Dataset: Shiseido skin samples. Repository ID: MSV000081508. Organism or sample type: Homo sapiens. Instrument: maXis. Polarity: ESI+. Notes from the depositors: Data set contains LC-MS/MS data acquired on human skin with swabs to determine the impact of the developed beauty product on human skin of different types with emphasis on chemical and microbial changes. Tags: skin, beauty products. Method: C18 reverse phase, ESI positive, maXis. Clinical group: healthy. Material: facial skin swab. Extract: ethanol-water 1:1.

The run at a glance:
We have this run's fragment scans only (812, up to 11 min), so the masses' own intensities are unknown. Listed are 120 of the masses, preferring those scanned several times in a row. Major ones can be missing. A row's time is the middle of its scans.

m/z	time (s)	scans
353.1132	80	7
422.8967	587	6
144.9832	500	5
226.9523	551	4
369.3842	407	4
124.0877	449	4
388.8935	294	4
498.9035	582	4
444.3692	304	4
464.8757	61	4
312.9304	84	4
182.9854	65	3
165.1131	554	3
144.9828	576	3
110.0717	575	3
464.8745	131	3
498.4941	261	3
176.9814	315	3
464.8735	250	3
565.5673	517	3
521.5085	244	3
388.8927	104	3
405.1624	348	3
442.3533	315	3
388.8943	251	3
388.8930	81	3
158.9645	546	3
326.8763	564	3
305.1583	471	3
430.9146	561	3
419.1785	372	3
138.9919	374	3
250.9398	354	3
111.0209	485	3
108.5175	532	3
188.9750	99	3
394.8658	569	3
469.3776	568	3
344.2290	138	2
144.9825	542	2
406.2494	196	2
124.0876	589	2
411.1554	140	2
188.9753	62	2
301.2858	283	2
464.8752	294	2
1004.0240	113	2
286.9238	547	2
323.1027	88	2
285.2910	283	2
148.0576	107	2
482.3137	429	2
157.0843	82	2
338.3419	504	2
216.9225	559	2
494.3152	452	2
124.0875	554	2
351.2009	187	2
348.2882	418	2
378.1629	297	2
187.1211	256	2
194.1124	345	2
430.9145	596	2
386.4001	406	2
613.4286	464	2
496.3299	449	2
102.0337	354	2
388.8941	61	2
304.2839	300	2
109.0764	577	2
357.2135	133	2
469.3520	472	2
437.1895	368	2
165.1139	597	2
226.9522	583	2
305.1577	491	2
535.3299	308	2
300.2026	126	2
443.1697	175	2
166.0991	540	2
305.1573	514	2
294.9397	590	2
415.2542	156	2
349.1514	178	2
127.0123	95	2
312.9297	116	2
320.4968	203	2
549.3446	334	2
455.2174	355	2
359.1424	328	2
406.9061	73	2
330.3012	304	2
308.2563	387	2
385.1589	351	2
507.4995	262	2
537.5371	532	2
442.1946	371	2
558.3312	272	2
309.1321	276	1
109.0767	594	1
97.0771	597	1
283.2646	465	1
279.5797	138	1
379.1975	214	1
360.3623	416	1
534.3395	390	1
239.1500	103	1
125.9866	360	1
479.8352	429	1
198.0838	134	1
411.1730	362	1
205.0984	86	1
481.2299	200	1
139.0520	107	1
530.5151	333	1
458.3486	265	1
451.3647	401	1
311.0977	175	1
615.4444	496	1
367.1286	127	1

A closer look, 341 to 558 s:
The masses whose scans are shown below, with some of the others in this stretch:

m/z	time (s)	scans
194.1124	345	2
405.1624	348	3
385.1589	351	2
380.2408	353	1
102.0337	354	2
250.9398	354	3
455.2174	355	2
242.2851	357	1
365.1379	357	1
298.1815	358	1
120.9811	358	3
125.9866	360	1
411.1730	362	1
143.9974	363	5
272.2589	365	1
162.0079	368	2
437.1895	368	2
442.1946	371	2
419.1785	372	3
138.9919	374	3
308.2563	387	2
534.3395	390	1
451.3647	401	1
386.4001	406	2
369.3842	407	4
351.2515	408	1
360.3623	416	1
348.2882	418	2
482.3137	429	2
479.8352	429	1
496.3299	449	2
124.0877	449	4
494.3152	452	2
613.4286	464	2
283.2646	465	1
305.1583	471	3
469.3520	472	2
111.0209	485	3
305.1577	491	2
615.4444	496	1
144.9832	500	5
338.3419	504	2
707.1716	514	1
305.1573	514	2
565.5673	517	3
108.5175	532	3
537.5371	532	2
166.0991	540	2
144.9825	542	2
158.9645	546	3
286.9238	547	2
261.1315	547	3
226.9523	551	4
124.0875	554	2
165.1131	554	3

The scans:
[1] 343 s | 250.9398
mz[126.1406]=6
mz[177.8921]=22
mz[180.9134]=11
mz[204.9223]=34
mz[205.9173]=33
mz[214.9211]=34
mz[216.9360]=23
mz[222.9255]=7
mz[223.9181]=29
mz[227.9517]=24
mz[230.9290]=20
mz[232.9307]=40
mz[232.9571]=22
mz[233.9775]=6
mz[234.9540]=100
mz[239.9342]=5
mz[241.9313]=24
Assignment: Precursor loses H2O to 232.9307, CH3NO to 205.9173. Formula: undetermined. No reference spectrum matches.

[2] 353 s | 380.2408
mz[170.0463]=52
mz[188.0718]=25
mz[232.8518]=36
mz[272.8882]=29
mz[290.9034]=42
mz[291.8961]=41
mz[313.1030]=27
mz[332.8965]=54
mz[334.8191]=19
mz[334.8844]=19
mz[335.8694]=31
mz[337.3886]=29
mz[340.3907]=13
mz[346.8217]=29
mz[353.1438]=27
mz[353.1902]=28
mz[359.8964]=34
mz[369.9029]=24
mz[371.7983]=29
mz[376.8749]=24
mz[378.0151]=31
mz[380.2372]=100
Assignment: The ion is C19H35NNaO5+. Another ion of the same compound would help confirm this. Some main peaks are unassigned, so the spectrum may be mixed.

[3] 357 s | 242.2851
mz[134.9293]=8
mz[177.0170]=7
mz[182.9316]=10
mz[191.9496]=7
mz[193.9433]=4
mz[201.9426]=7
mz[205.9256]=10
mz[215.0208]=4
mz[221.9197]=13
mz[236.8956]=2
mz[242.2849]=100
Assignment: Tentative composition C16H36N+.

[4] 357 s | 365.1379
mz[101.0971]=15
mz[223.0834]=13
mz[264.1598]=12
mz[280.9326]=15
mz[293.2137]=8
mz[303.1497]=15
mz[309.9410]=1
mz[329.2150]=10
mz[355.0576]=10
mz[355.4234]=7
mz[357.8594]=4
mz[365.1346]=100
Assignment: The ion is C20H22NaO5+. Another ion of the same compound would help confirm this.

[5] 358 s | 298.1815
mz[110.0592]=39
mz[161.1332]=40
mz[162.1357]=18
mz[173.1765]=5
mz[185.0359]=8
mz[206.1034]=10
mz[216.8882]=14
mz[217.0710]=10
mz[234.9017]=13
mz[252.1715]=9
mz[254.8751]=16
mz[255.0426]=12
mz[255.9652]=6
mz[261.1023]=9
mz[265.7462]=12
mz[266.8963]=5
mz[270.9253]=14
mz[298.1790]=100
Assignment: Likely ibuprofen piconol, CC(C)Cc1ccc(C(C)C(=O)OCc2ccccn2)cc1 (C19H23NO2, [M+H]+).

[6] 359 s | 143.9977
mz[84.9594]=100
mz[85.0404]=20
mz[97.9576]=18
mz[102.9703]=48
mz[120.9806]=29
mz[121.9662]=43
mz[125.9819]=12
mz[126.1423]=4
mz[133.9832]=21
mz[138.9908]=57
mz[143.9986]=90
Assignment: Likely inorganic or metal-containing ion.

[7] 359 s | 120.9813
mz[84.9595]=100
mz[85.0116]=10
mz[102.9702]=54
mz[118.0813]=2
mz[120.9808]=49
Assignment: Probably not a sample metabolite as such: calcium adduct ion, CaCH5O4+. A better scan would help confirm this.

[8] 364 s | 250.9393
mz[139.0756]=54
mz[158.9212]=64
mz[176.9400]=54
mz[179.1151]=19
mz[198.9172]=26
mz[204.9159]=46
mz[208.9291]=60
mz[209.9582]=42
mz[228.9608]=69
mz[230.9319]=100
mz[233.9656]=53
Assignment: Precursor loses HF to 230.9319, C2H2O to 208.9291, C2H2O3 to 176.9400. Formula: undetermined. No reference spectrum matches.

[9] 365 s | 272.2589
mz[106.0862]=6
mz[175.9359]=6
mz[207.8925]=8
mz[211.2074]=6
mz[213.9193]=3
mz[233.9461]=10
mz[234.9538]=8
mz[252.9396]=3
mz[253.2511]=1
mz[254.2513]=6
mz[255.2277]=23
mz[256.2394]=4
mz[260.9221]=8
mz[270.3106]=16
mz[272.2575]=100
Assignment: Tentative composition C16H34NO2+.

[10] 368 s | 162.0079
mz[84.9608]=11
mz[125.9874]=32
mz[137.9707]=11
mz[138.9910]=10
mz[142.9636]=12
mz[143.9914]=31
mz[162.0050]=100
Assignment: Likely inorganic or metal-containing ion.

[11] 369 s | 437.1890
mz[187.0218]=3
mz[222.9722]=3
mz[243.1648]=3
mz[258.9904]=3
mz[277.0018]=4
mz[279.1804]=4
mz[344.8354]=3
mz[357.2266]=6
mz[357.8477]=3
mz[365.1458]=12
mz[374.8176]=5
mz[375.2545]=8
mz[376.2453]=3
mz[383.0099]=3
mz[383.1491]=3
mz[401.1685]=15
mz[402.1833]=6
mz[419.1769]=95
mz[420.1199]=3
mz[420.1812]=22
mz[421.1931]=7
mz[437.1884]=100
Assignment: Precursor loses H2O to 419.1769, 2 H2O to 401.1685. Formula: undetermined. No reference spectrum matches.

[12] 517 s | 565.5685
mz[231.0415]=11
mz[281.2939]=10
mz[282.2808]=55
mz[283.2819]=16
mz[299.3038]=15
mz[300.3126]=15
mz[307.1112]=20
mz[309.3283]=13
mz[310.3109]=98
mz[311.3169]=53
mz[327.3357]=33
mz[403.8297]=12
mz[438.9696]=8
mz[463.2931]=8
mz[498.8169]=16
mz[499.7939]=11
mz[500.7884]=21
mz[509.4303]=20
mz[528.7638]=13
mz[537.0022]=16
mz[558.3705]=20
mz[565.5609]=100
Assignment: Likely N-[2-(hexadecanoylamino)ethyl]octadecanamide, CCCCCCCCCCCCCCCCCC(=O)NCCNC(=O)CCCCCCCCCCCCCCC or a close isomer (C36H72N2O2, [M+H]+). Likely class: Fatty Acyls. A better scan would help confirm this.
Peak assignments: 281.2939 = C18H37N2+; 282.2808 = C18H36NO+; 299.3038 = C18H39N2O+; 309.3283 = C20H41N2+; 310.3109 = C20H40NO+; 327.3357 = C20H43N2O+; 565.5609 = precursor

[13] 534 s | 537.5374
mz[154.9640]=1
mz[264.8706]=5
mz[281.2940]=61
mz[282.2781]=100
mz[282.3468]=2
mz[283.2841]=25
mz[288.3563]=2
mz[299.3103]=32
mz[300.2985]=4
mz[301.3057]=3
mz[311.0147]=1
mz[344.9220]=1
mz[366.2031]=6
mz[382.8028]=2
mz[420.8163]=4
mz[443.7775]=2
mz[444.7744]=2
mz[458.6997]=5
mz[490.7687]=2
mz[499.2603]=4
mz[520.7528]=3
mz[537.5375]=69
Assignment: [M+H]+ of C34H68N2O2; a weak lead is N-[2-(hexadecanoylamino)ethyl]hexadecanamide, CCCCCCCCCCCCCCCC(=O)NCCNC(=O)CCCCCCCCCCCCCCC or something close to it. A better scan would help confirm this.
Peak assignments: 281.2940 = C18H37N2+; 282.2781 = C18H36NO+; 537.5375 = precursor

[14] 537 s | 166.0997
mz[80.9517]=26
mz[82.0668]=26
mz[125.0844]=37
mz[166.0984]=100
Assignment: Tentative composition C8H12N3O+. A better scan would help confirm this.
Structure candidates for C8H11N3O [M+H]+, most likely first: N-(4,6-dimethylpyrimidin-2-yl)acetamide, CC(=O)Nc1nc(C)cc(C)n1, p=0.25; N-(2,4-diaminophenyl)acetamide, CC(=O)Nc1ccc(N)cc1N, p=0.04; something else, p=0.71
Peak assignments: 82.0668 = C5H8N+; 166.0984 = precursor

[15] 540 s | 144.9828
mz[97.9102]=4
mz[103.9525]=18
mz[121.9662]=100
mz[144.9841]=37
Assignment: Tentative composition C5H2N2NaS+. A better scan would help confirm this. Some main peaks are unassigned, so the spectrum may be mixed.

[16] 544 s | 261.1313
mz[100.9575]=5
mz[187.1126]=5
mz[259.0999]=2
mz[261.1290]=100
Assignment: Tentative composition C10H22NaO6+. Another ion of the same compound would help confirm this.

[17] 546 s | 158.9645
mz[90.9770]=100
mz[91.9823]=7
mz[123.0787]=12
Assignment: Likely salt cluster ion. A better scan would help confirm this.

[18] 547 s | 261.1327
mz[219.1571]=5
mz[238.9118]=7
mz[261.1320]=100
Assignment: Tentative composition C10H22NaO6+. Another ion of the same compound would help confirm this.

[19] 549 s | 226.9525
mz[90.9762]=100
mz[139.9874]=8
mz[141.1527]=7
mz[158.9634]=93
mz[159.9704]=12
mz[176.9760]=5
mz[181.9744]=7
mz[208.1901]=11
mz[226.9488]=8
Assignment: Likely salt cluster ion.

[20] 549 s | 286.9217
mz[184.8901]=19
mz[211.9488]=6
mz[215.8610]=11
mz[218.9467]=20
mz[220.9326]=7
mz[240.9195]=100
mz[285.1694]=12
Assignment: Likely inorganic or metal-containing ion. A better scan would help confirm this.

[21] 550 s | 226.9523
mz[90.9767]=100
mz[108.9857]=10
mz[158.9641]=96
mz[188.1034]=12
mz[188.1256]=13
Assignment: Likely salt cluster ion. A better scan would help confirm this.

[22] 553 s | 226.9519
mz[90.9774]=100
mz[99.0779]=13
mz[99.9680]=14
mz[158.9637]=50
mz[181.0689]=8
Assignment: Likely salt cluster ion. A better scan would help confirm this.

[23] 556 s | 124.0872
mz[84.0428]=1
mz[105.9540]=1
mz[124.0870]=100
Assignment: Tentative composition C6H10N3+. Possibly formed in the source.

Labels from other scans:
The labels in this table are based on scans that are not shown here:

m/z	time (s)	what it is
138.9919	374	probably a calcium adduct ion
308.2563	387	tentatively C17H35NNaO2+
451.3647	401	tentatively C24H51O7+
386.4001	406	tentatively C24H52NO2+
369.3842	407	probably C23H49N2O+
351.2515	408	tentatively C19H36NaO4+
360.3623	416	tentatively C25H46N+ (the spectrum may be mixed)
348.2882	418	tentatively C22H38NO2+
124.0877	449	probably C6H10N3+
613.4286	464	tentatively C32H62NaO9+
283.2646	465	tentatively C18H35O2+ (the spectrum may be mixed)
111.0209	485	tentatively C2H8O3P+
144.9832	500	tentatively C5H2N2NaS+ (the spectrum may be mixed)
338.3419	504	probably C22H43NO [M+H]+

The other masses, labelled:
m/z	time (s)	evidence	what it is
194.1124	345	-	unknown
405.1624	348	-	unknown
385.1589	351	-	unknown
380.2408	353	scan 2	probably C19H35NNaO5+ (the spectrum may be mixed)
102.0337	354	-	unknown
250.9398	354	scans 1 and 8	unknown
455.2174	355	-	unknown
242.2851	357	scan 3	tentatively C16H36N+
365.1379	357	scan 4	probably C20H22NaO5+
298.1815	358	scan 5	likely ibuprofen piconol, C19H23NO2 [M+H]+
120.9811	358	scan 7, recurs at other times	probably a calcium adduct ion (perhaps background, or a peak's tail)
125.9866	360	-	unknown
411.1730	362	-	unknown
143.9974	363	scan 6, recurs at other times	probably an inorganic or metal-containing ion (perhaps background, or a peak's tail)
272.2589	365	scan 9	tentatively C16H34NO2+
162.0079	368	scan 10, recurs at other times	probably an inorganic or metal-containing ion (perhaps background, or a peak's tail)
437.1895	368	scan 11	unknown
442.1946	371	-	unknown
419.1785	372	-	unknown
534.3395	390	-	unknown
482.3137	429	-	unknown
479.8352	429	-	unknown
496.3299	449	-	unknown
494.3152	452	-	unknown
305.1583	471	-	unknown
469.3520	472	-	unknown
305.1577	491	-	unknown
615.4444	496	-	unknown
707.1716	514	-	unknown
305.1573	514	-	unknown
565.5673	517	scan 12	likely N-[2-(hexadecanoylamino)ethyl]octadecanamide or an isomer, C36H72N2O2 [M+H]+, usually a lab contaminant
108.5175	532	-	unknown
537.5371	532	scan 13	tentatively N-[2-(hexadecanoylamino)ethyl]hexadecanamide or an isomer, C34H68N2O2 [M+H]+, usually a lab contaminant
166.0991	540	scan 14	tentatively C8H12N3O+
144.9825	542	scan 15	tentatively C5H2N2NaS+ (the spectrum may be mixed)
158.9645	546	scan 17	probably a salt cluster ion
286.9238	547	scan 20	probably an inorganic or metal-containing ion
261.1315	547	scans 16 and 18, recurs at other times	tentatively C10H22NaO6+ (perhaps background, or a peak's tail)
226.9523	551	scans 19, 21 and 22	probably a salt cluster ion
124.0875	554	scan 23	tentatively C6H10N3+
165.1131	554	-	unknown